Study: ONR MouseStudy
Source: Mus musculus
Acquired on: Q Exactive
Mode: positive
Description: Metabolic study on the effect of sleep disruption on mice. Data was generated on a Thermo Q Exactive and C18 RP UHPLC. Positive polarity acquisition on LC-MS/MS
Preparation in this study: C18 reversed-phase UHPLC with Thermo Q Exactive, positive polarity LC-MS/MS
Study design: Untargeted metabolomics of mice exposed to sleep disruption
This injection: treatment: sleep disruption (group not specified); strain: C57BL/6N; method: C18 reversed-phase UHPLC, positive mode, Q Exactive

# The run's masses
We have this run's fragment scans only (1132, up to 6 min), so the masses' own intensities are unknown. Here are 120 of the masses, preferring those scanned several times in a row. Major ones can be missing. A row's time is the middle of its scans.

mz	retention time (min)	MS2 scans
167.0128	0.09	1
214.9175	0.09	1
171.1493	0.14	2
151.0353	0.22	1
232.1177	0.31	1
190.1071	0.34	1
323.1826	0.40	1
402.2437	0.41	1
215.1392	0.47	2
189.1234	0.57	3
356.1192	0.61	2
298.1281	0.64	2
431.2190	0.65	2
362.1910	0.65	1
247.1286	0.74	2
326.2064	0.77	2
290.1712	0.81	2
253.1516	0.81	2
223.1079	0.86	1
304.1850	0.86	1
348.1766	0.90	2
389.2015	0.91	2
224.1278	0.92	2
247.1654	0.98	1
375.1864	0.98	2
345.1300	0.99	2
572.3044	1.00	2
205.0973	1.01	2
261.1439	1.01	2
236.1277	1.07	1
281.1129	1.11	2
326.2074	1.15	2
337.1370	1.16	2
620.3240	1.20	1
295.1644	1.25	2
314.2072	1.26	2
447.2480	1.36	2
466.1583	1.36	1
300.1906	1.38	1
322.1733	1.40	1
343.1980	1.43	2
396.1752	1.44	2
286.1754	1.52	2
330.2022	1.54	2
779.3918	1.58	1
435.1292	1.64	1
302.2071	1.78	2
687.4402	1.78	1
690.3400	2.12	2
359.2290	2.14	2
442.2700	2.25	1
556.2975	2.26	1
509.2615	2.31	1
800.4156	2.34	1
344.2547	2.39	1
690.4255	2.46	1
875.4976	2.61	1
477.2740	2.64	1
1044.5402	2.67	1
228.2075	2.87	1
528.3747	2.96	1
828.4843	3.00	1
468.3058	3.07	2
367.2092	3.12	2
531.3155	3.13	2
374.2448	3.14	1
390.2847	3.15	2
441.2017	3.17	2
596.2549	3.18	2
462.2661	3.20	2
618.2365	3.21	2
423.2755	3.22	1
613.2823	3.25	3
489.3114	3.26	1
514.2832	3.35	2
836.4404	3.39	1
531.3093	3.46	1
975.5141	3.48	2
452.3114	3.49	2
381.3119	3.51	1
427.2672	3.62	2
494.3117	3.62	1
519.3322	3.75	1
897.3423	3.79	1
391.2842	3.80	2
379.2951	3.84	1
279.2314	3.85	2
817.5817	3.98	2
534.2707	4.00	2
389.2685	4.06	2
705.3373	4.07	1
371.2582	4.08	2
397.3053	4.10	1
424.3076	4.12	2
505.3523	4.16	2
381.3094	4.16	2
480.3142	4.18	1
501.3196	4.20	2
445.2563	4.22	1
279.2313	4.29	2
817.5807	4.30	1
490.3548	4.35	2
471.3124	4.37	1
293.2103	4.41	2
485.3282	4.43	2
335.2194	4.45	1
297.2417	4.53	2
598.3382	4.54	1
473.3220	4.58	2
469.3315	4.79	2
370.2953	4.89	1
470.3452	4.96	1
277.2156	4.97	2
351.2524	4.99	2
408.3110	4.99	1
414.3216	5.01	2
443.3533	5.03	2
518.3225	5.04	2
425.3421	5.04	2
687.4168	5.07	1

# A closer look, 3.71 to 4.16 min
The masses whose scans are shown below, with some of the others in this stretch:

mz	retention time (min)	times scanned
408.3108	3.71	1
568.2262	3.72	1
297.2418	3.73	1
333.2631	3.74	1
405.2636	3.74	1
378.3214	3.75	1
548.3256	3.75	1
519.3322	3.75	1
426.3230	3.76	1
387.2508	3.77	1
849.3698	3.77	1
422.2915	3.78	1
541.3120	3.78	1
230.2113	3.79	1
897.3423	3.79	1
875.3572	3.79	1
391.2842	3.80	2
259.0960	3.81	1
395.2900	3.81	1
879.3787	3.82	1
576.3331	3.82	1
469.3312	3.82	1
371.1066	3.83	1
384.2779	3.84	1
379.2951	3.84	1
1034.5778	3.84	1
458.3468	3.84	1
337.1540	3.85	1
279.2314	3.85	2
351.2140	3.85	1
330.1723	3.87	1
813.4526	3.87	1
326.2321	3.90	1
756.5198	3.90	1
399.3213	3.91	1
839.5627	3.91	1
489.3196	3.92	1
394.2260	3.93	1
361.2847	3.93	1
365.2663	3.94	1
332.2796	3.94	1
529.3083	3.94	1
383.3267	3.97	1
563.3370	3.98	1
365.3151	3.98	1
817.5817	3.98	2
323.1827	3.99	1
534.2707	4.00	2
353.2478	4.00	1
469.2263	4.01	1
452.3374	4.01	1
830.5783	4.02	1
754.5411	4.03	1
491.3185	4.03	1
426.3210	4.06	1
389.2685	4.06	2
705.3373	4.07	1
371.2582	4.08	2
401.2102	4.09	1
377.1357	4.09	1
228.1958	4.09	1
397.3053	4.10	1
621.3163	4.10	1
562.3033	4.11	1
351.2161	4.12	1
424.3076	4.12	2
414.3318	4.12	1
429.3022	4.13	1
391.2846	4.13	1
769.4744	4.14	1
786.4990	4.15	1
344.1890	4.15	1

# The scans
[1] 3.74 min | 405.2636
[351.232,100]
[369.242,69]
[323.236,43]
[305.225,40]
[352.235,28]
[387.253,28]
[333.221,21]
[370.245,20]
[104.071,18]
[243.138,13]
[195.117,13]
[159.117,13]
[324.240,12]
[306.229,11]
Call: C24H36O5, seen as [M+H]+. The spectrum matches 3a-7,12-diketo-cholanic-acid, CC(CCC(=O)O)C1CCC2C3C(=O)CC4CC(O)CCC4(C)C3CC(=O)C12C (MSI level 2). Stereochemistry is not determined.
Peak assignments: 159.117 C12H15+ | 195.117 C15H15+ | 243.138 C16H19O2+ | 305.225 C23H29+ | 323.236 C23H31O+ | 333.221 C24H29O+ | 351.232 C24H31O2+ | 369.242 C24H33O3+ | 387.253 C24H35O4+

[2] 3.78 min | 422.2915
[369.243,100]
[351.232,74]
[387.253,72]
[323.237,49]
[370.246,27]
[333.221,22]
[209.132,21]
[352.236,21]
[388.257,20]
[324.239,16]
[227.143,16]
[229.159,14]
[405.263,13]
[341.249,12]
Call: Comes out with scan 1, and the two masses fit one molecule, C24H36O5, as [M+H]+ there and [M+NH4]+ here. [M+NH4]+ of C24H36O5; a weak lead is 3a-7,12-diketo-cholanic-acid, CC(CCC(=O)O)C1CCC2C3C(=O)CC4CC(O)CCC4(C)C3CC(=O)C12C or something close to it. (p = 0.66). Likely class: Steroids and steroid derivatives.
Peak assignments: 209.132 C16H17+ | 227.143 C16H19O+ | 229.159 C16H21O+ | 323.237 C23H31O+ | 333.221 C24H29O+ | 341.249 C23H33O2+ | 351.232 C24H31O2+ | 369.243 C24H33O3+ | 387.253 C24H35O4+ | 405.263 C24H37O5+
Structure candidates for C24H36O5 [M+NH4]+, most likely first: 3a-7,12-diketo-cholanic-acid, CC(CCC(=O)O)C1CCC2C3C(=O)CC4CC(O)CCC4(C)C3CC(=O)C12C, p=0.34 | 3alpha-Hydroxy-1,7-dioxo-5beta-cholan-24-oic Acid, CC(CCC(=O)O)C1CCC2C3C(=O)CC4CC(O)CC(=O)C4(C)C3CCC12C, p=0.05 | CC(CCC(=O)O)C1CCC2C3CC(=O)C4CC(=O)CCC4(C)C3CC(O)C12C, p=0.03 | other, p=0.58

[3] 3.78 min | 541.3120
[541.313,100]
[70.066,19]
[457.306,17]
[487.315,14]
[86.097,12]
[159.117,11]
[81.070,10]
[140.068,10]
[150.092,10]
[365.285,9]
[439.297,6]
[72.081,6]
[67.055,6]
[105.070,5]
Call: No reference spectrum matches. Candidate ion formulas, none certain: C27H45N2O9+, score 0.44. Fragments with one fitting formula: 159.117 C12H15+, 150.092 C9H12NO+, 105.070 C8H9+, 86.097 C5H12N+, 81.070 C6H9+, 72.081 C4H10N+, 70.066 C4H8N+, 67.055 C5H7+. Commonly read as 86.097 (leucine or isoleucine immonium), 70.066 (proline immonium), though other structures fit.

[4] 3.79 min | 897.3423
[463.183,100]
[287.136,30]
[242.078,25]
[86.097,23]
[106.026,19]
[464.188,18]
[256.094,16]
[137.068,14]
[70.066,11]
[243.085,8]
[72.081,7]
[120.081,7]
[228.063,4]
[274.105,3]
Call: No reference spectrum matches. Formula: undetermined. Fragments with one fitting formula: 120.081 C8H10N+, 86.097 C5H12N+, 72.081 C4H10N+, 70.066 C4H8N+. Commonly read as 86.097 (leucine or isoleucine immonium), though other structures fit.

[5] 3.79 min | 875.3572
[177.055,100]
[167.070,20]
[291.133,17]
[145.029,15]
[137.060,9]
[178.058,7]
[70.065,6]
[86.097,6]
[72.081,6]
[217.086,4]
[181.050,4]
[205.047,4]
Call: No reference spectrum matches. Formula: undetermined. Fragments with one fitting formula: 86.097 C5H12N+, 72.081 C4H10N+, 70.065 C4H8N+.

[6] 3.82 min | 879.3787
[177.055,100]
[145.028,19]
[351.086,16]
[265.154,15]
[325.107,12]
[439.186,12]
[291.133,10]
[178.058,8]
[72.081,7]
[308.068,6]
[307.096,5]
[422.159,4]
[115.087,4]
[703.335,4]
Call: Likely formula C48H54N4O12 ([M+H]+, ion C48H55N4O12+). (p = 0.89).
Peak assignments: 72.081 C4H10N+ | 145.028 C9H5O2+ | 177.055 C10H9O3+ | 265.154 C14H21N2O3+ | 291.133 C15H19N2O4+ | 307.096 C19H15O4+ | 308.068 C16H10N3O4+ | 325.107 C19H17O5+ | 422.159 C24H24NO6+ | 439.186 C24H27N2O6+

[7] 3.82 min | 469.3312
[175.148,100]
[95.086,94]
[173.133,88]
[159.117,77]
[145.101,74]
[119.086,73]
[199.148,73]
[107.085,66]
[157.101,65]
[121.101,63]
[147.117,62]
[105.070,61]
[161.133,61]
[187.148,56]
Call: Ion formula C30H45O4+; adduct and structure open. (p = 1.00).
Peak assignments: 95.086 C7H11+ | 105.070 C8H9+ | 107.085 C8H11+ | 119.086 C9H11+ | 121.101 C9H13+ | 145.101 C11H13+ | 147.117 C11H15+ | 157.101 C12H13+ | 159.117 C12H15+ | 161.133 C12H17+ | 173.133 C13H17+ | 175.148 C13H19+ | 187.148 C14H19+ | 199.148 C15H19+

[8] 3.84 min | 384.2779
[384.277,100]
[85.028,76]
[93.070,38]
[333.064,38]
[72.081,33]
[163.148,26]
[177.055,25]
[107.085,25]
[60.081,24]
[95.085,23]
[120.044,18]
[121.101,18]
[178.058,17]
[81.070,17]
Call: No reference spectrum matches. Formula: undetermined. Fragments with one fitting formula: 163.148 C12H19+, 121.101 C9H13+, 107.085 C8H11+, 95.085 C7H11+, 93.070 C7H9+, 85.028 C4H5O2+, 81.070 C6H9+, 72.081 C4H10N+, 60.081 C3H10N+. Commonly read as 85.028 (the acylcarnitine marker), though other structures fit.

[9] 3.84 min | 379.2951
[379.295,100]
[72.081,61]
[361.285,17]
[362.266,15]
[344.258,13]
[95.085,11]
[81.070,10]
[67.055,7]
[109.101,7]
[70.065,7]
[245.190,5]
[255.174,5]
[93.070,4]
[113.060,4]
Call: Likely formula C22H38N2O3 ([M+H]+, ion C22H39N2O3+). (p = 0.84).
Peak assignments: 67.055 C5H7+ | 70.065 C4H8N+ | 72.081 C4H10N+ | 81.070 C6H9+ | 93.070 C7H9+ | 95.085 C7H11+ | 109.101 C8H13+ | 113.060 C6H9O2+ | 245.190 C17H25O+ | 344.258 C22H34NO2+ | 361.285 C22H37N2O2+ | 379.295 C22H39N2O3+ precursor

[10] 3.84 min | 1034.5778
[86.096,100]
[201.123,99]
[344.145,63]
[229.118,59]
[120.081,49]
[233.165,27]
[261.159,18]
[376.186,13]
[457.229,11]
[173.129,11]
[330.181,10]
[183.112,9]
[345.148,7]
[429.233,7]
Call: Best ion formula, uncertain: C49H80N9O15+. (p = 0.59).
Peak assignments: 86.096 C5H12N+ | 120.081 C8H10N+ | 173.129 C8H17N2O2+ | 183.112 C9H15N2O2+ | 201.123 C9H17N2O3+ | 229.118 C10H17N2O4+ | 233.165 C14H21N2O+ | 261.159 C15H21N2O2+ | 330.181 C18H24N3O3+ | 376.186 C19H26N3O5+

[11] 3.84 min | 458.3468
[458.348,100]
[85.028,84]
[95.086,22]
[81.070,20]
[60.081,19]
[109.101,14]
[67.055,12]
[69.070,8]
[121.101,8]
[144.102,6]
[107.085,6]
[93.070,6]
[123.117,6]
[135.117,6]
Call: Level 3: CAR 18:1;O2 | C25H47NO6 | [M+H]+.
Peak assignments: 60.081 C3H10N+ | 67.055 C5H7+ | 69.070 C5H9+ | 81.070 C6H9+ | 85.028 C4H5O2+ | 93.070 C7H9+ | 95.086 C7H11+ | 107.085 C8H11+ | 109.101 C8H13+ | 121.101 C9H13+ | 123.117 C9H15+ | 135.117 C10H15+ | 144.102 C7H14NO2+ | 458.348 C25H48NO6+ precursor

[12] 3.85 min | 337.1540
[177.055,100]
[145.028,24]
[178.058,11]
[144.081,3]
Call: [M+H]+ of C20H20N2O3, probably COc1cc(C=CC(=O)NCCc2c[nH]c3ccccc23)ccc1O. (p = 0.76).
Peak assignments: 145.028 C9H5O2+ | 177.055 C10H9O3+ feruloyl acylium
Structure candidates for C20H20N2O3 [M+H]+, most likely first: COc1cc(C=CC(=O)NCCc2c[nH]c3ccccc23)ccc1O, p=0.76 | other, p=0.24

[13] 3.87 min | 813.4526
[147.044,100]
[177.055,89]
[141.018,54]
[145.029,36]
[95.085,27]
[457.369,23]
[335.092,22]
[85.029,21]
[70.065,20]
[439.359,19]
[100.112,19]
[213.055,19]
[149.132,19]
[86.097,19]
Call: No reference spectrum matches. Formula: undetermined. Fragments with one fitting formula: 149.132 C11H17+, 100.112 C6H14N+, 95.085 C7H11+, 86.097 C5H12N+, 85.029 C4H5O2+, 70.065 C4H8N+. Commonly read as 86.097 (leucine or isoleucine immonium), 70.065 (proline immonium), though other structures fit.

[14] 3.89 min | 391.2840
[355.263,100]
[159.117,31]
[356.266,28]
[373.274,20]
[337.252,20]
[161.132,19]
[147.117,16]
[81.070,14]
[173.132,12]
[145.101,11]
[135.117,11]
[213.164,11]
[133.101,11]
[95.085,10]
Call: [M+H-H2O]+ of C24H40O5; probably cholic acid, CC(CCC(=O)O)C1CCC2C3C(O)CC4CC(O)CCC4(C)C3CC(O)C12C or a near isomer. (p = 0.74). Likely class: Steroids and steroid derivatives.
Peak assignments: 81.070 C6H9+ | 95.085 C7H11+ | 133.101 C10H13+ | 135.117 C10H15+ | 145.101 C11H13+ | 147.117 C11H15+ | 159.117 C12H15+ | 161.132 C12H17+ | 173.132 C13H17+ | 213.164 C16H21+ | 337.252 C24H33O+ | 355.263 C24H35O2+ | 373.274 C24H37O3+
Structure candidates, most likely first: cholic acid, CC(CCC(=O)O)C1CCC2C3C(O)CC4CC(O)CCC4(C)C3CC(O)C12C as [M+H-H2O]+, p=0.35 | CC(CCC(=O)O)C1CCC2C3CCC4CC(O)CCC4(C)C34OC4CC12C as [M+H]+, p=0.04 | 3beta-Hydroxy-11-oxo-5beta-cholan-24-oic Acid, CC(CCC(=O)O)C1CCC2C3CCC4CC(O)CCC4(C)C3C(=O)CC12C as [M+H]+, p=0.04 | CC(CCC(=O)O)C1CCC2C3C(O)CC4CC(O)CCC4(C)C3C(O)CC12C as [M+H-H2O]+, p=0.04 | 3alpha,12alpha,15alpha-Trihydroxy-5beta-cholan-24-oic Acid, CC(CCC(=O)O)C1CC(O)C2C3CCC4CC(O)CCC4(C)C3CC(O)C12C as [M+H-H2O]+, p=0.04 | other, p=0.49

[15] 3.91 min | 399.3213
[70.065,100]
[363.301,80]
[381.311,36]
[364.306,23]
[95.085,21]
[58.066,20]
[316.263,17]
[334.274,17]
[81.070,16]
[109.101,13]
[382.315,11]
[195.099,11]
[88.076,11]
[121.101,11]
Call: Likely formula C22H42N2O4 ([M+H]+, ion C22H43N2O4+). (p = 0.92).
Peak assignments: 58.066 C3H8N+ | 70.065 C4H8N+ | 81.070 C6H9+ | 88.076 C4H10NO+ | 95.085 C7H11+ | 109.101 C8H13+ | 121.101 C9H13+ | 316.263 C21H34NO+ | 334.274 C21H36NO2+ | 363.301 C22H39N2O2+ | 381.311 C22H41N2O3+

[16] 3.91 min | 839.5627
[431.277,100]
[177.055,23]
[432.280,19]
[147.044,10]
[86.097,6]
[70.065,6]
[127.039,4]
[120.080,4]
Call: Ion formula C48H80NaO10+; adduct and structure open. A better scan would help confirm this. (p = 0.98).
Peak assignments: 127.039 C6H7O3+ | 147.044 C9H7O2+ | 177.055 C10H9O3+ | 431.277 C24H40NaO5+

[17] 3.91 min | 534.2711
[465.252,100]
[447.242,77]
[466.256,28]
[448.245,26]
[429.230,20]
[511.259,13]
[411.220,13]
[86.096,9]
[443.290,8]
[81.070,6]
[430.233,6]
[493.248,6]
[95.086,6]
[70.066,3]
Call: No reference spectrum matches. Formula: undetermined. Fragments with one fitting formula: 95.086 C7H11+, 86.096 C5H12N+, 81.070 C6H9+.

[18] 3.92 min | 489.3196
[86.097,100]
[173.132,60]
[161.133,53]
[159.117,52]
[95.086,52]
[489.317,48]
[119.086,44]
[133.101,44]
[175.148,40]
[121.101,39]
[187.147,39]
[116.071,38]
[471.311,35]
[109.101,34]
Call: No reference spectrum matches. Formula: undetermined. Losses from the precursor: H2O to 471.311. Fragments with one fitting formula: 173.132 C13H17+, 161.133 C12H17+, 159.117 C12H15+, 133.101 C10H13+, 121.101 C9H13+, 119.086 C9H11+, 116.071 C5H10NO2+, 109.101 C8H13+, 95.086 C7H11+, 86.097 C5H12N+. Commonly read as 86.097 (leucine or isoleucine immonium), though other structures fit.

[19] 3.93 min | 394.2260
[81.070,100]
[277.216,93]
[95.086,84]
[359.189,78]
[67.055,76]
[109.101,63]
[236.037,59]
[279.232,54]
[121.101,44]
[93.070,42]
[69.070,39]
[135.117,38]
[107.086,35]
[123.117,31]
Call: Likely formula C18H32O6S ([M+NH4]+, ion C18H36NO6S+). (p = 0.90). Likely class: Fatty Acyls.
Peak assignments: 67.055 C5H7+ | 69.070 C5H9+ | 81.070 C6H9+ | 93.070 C7H9+ | 95.086 C7H11+ | 107.086 C8H11+ | 109.101 C8H13+ | 121.101 C9H13+ | 123.117 C9H15+ | 135.117 C10H15+ | 359.189 C18H31O5S+

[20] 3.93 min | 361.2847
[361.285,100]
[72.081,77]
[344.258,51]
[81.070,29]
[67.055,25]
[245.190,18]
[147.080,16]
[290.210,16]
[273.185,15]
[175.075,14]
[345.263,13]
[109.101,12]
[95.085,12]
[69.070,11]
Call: Ion formula C22H37N2O2+; adduct and structure open. (p = 0.99).
Peak assignments: 67.055 C5H7+ | 69.070 C5H9+ | 72.081 C4H10N+ | 81.070 C6H9+ | 95.085 C7H11+ | 109.101 C8H13+ | 147.080 C10H11O+ | 175.075 C11H11O2+ | 245.190 C17H25O+ | 273.185 C18H25O2+ | 344.258 C22H34NO2+ | 361.285 C22H37N2O2+ precursor

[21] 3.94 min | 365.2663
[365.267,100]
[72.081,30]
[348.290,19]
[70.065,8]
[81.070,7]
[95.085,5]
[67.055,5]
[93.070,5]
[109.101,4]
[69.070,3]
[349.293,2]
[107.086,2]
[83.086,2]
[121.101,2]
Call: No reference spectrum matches. Formula: undetermined. Fragments with one fitting formula: 121.101 C9H13+, 109.101 C8H13+, 107.086 C8H11+, 95.085 C7H11+, 93.070 C7H9+, 83.086 C6H11+, 81.070 C6H9+, 72.081 C4H10N+, 70.065 C4H8N+, 69.070 C5H9+, 67.055 C5H7+. Commonly read as 70.065 (proline immonium), though other structures fit.

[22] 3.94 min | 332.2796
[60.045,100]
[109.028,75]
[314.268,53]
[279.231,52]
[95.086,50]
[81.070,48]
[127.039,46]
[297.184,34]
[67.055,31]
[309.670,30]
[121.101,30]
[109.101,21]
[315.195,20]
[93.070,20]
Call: Best ion formula, uncertain: C18H38NO4+. (p = 0.83).
Peak assignments: 67.055 C5H7+ | 81.070 C6H9+ | 93.070 C7H9+ | 95.086 C7H11+ | 109.028 C6H5O2+ | 109.101 C8H13+ | 121.101 C9H13+ | 127.039 C6H7O3+ | 279.231 C18H31O2+ | 314.268 C18H36NO3+

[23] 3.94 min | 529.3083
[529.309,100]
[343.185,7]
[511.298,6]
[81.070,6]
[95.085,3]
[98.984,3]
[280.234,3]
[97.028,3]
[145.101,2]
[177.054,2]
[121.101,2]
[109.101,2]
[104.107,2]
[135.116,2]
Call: Best ion formula, uncertain: C30H45N2O4S+. (p = 0.53).
Peak assignments: 81.070 C6H9+ | 95.085 C7H11+ | 97.028 C5H5O2+ | 104.107 C5H14NO+ | 109.101 C8H13+ | 121.101 C9H13+ | 135.116 C10H15+ | 145.101 C11H13+ | 177.054 C10H9O3+ | 343.185 C20H27N2OS+ | 511.298 C30H43N2O3S+ | 529.309 C30H45N2O4S+ precursor

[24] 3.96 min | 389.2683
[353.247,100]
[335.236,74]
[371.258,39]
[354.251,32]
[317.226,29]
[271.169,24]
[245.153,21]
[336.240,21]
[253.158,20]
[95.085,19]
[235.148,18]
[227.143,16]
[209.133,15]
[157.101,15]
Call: Ion formula C24H37O4+; adduct and structure open. (p = 1.00). Likely class: Steroids and steroid derivatives.
Peak assignments: 95.085 C7H11+ | 157.101 C12H13+ | 209.133 C16H17+ | 227.143 C16H19O+ | 245.153 C16H21O2+ | 271.169 C18H23O2+ | 317.226 C24H29+ | 335.236 C24H31O+ | 353.247 C24H33O2+ | 371.258 C24H35O3+

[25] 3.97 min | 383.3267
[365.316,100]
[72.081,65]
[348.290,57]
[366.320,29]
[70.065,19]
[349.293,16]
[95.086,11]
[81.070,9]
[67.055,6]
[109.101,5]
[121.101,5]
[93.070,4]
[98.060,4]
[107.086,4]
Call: Likely formula C22H42N2O3 ([M+H]+, ion C22H43N2O3+). (p = 0.97).
Peak assignments: 67.055 C5H7+ | 70.065 C4H8N+ | 72.081 C4H10N+ | 81.070 C6H9+ | 93.070 C7H9+ | 95.086 C7H11+ | 98.060 C5H8NO+ | 107.086 C8H11+ | 109.101 C8H13+ | 121.101 C9H13+ | 348.290 C22H38NO2+ | 365.316 C22H41N2O2+

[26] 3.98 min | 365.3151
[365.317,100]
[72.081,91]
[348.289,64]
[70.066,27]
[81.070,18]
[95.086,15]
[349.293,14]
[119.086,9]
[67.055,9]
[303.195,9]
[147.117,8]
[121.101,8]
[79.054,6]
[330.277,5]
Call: Comes out with scan 25, and the two masses fit one molecule, C22H42N2O3, as [M+H]+ there and [M+H-H2O]+ here. From this scan alone: A weak lead: FA 18:3;O amide of putrescine, C22H40N2O2, [M+H]+. (p = 0.84).
Peak assignments: 67.055 C5H7+ | 70.066 C4H8N+ | 72.081 C4H10N+ | 79.054 C6H7+ | 81.070 C6H9+ | 95.086 C7H11+ | 119.086 C9H11+ | 121.101 C9H13+ | 147.117 C11H15+ | 348.289 C22H38NO2+ | 365.317 C22H41N2O2+ precursor

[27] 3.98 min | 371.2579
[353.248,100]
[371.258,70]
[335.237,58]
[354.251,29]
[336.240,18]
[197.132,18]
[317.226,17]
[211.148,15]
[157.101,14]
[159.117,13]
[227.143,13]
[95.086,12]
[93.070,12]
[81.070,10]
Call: Ion formula C24H35O3+; adduct and structure open. (p = 1.00). Likely class: Steroids and steroid derivatives.
Peak assignments: 81.070 C6H9+ | 93.070 C7H9+ | 95.086 C7H11+ | 157.101 C12H13+ | 159.117 C12H15+ | 197.132 C15H17+ | 211.148 C16H19+ | 227.143 C16H19O+ | 317.226 C24H29+ | 335.237 C24H31O+ | 353.248 C24H33O2+ | 371.258 C24H35O3+ precursor

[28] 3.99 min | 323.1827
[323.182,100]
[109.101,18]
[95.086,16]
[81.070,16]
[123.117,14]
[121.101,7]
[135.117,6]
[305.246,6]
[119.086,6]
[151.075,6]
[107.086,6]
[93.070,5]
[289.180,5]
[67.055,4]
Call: Likely formula C16H28O5 ([M+Na]+, ion C16H28NaO5+). This ion alone may not settle the call. (p = 0.89).
Peak assignments: 67.055 C5H7+ | 81.070 C6H9+ | 93.070 C7H9+ | 95.086 C7H11+ | 107.086 C8H11+ | 109.101 C8H13+ | 119.086 C9H11+ | 121.101 C9H13+ | 123.117 C9H15+ | 135.117 C10H15+ | 151.075 C9H11O2+ | 323.182 C16H28NaO5+ precursor

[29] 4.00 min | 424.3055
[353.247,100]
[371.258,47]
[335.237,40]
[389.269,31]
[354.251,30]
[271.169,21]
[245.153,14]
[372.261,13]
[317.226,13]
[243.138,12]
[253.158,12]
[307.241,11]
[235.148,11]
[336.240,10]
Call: Tentatively 7-Ketodeoxycholic acid, CC(CCC(=O)O)C1CCC2C3C(=O)CC4CC(O)CCC4(C)C3CC(O)C12C (C24H38O5, [M+NH4]+). (p = 0.66). Likely class: Steroids and steroid derivatives.
Peak assignments: 307.241 C23H31+ | 335.237 C24H31O+ | 353.247 C24H33O2+ | 371.258 C24H35O3+ | 389.269 C24H37O4+
Structure candidates for C24H38O5 [M+NH4]+, most likely first: 7-Ketodeoxycholic acid, CC(CCC(=O)O)C1CCC2C3C(=O)CC4CC(O)CCC4(C)C3CC(O)C12C, p=0.66 | other, p=0.34

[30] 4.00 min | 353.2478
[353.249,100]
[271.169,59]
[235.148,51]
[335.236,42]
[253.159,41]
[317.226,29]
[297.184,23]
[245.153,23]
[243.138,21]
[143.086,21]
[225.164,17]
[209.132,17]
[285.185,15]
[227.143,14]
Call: Ion formula C24H33O2+; adduct and structure open. (p = 0.99). Likely class: Steroids and steroid derivatives. Possibly formed in the source.
Peak assignments: 143.086 C11H11+ | 209.132 C16H17+ | 225.164 C17H21+ | 227.143 C16H19O+ | 235.148 C18H19+ | 243.138 C16H19O2+ | 245.153 C16H21O2+ | 253.159 C18H21O+ | 271.169 C18H23O2+ | 285.185 C19H25O2+ | 297.184 C20H25O2+ | 317.226 C24H29+ | 335.236 C24H31O+ | 353.249 C24H33O2+ precursor

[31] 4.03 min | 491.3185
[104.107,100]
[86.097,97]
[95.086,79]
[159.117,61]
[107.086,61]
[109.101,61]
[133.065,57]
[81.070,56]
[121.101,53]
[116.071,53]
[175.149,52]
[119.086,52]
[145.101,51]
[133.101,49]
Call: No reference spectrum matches. Formula: undetermined. Fragments with one fitting formula: 159.117 C12H15+, 145.101 C11H13+, 133.101 C10H13+, 121.101 C9H13+, 119.086 C9H11+, 116.071 C5H10NO2+, 109.101 C8H13+, 107.086 C8H11+, 104.107 C5H14NO+, 95.086 C7H11+, 86.097 C5H12N+, 81.070 C6H9+. Commonly read as 104.107 (choline), though other structures fit.

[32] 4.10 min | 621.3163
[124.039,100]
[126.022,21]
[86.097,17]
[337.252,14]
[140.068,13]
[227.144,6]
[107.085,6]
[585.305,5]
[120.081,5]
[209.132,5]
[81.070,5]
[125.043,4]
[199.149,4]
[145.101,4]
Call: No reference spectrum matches. Formula: undetermined. Fragments with one fitting formula: 124.039 C6H6NO2+, 120.081 C8H10N+, 107.085 C8H11+, 86.097 C5H12N+. Commonly read as 86.097 (leucine or isoleucine immonium), though other structures fit.

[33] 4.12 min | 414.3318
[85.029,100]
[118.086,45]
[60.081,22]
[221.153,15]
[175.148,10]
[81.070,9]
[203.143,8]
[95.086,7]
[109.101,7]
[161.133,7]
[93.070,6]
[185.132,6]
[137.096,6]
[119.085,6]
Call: C22H44N3O4+ fits the precursor's mass; [M+H]+ of C22H43N3O4. Structure not assigned.
Peak assignments: 60.081 C3H10N+ | 81.070 C6H9+ | 85.029 C4H5O2+ | 93.070 C7H9+ | 95.086 C7H11+ | 109.101 C8H13+ | 118.086 C5H12NO2+ | 119.085 C9H11+ | 137.096 C9H13O+ | 161.133 C12H17+ | 175.148 C13H19+ | 185.132 C14H17+ | 203.143 C14H19O+ | 221.153 C14H21O2+

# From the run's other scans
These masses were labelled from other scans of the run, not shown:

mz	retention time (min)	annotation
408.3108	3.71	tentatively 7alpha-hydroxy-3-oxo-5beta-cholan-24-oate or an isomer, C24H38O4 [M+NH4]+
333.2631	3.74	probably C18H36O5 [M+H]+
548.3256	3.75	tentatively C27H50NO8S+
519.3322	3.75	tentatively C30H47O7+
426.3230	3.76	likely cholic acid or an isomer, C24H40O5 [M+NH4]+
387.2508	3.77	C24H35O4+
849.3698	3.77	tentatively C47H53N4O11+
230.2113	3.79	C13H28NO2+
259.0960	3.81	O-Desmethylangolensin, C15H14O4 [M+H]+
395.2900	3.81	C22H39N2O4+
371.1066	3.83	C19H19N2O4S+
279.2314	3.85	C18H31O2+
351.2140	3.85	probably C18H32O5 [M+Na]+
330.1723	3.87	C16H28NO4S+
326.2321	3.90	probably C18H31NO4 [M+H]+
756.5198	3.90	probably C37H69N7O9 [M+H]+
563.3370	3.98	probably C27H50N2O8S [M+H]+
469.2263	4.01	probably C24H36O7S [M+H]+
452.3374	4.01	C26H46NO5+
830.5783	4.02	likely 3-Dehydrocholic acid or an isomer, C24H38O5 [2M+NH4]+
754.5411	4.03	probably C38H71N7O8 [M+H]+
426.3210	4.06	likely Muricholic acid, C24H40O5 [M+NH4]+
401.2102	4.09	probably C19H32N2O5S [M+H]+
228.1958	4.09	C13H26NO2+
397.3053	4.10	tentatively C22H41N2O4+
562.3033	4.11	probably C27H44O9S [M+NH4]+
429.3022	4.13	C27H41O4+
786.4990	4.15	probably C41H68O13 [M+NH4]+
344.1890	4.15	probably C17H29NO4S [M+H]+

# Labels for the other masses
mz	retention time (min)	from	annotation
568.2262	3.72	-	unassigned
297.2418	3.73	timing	probably [M+H-2H2O]+ of the molecule that gives 333.2631 (C18H36O5)
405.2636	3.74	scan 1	putatively 3a-7,12-diketo-cholanic-acid, C24H36O5 [M+H]+
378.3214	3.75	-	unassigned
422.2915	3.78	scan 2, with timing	probably [M+NH4]+ of the molecule that gives 405.2636 (putatively 3a-7,12-diketo-cholanic-acid)
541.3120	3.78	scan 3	unassigned
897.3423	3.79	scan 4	unassigned
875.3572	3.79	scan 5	unassigned
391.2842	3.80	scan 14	likely cholic acid or an isomer, C24H40O5 [M+H-H2O]+
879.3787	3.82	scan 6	probably C48H54N4O12 [M+H]+
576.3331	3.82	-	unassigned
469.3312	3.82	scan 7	C30H45O4+
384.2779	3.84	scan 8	unassigned
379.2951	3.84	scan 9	probably C22H38N2O3 [M+H]+
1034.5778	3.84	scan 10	tentatively C49H80N9O15+
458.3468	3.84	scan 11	CAR 18:1;O2, C25H47NO6 [M+H]+
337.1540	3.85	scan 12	likely COc1cc(C=CC(=O)NCCc2c[nH]c3ccccc23)ccc1O, C20H20N2O3 [M+H]+
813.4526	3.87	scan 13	unassigned
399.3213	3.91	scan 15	probably C22H42N2O4 [M+H]+
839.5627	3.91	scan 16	probably C48H80NaO10+
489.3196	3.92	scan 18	unassigned
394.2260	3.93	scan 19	probably C18H32O6S [M+NH4]+
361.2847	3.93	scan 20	C22H37N2O2+
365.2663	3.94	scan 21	unassigned
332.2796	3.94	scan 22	tentatively C18H38NO4+
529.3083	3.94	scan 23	tentatively C30H45N2O4S+
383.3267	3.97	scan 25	probably C22H42N2O3 [M+H]+
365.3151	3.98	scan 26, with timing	tentatively FA 18:3;O amide of putrescine, C22H40N2O2 [M+H]+, though it may just be [M+H-H2O]+ of the molecule that gives 383.3267 (C22H42N2O3)
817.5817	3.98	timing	probably [2M+H]+ of the molecule that gives 426.3210 (likely Muricholic acid)
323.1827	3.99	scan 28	probably C16H28O5 [M+Na]+
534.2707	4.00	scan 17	unassigned
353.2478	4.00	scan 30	C24H33O2+
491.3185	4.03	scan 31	unassigned
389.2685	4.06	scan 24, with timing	probably [M+H-H2O]+ of the molecule that gives 830.5783 (likely 3-Dehydrocholic acid or an isomer)
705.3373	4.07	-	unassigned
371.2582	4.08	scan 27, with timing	probably [M+H-2H2O]+ of the molecule that gives 830.5783 (likely 3-Dehydrocholic acid or an isomer)
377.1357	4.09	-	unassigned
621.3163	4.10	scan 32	unassigned
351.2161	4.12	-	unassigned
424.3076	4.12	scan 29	tentatively 7-Ketodeoxycholic acid, C24H38O5 [M+NH4]+
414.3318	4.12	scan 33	probably C22H43N3O4 [M+H]+
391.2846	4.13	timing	probably [M+H-H2O]+ of the molecule that gives 426.3210 (likely Muricholic acid)
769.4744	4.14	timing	probably [M+H]+ of the molecule that gives 786.4990 (C41H68O13)

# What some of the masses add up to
- At 3.74 min, 2 masses probably come from one molecule, C18H36O5: 333.2631 [M+H]+ and 297.2418 [M+H-2H2O]+.
- At 3.74 min, 2 masses probably come from one molecule, putatively 3a-7,12-diketo-cholanic-acid (C24H36O5): 405.2636 [M+H]+ and 422.2915 [M+NH4]+.
- At 4.02 min, 3 masses probably come from one molecule, likely 3-Dehydrocholic acid or an isomer (C24H38O5): 830.5783 [2M+NH4]+, 389.2685 [M+H-H2O]+ and 371.2582 [M+H-2H2O]+.
- At 4.06 min, 3 masses probably come from one molecule, likely Muricholic acid (C24H40O5): 426.3210 [M+NH4]+, 391.2846 [M+H-H2O]+ and 817.5817 [2M+H]+.
- At 4.15 min, 2 masses probably come from one molecule, C41H68O13: 786.4990 [M+NH4]+ and 769.4744 [M+H]+.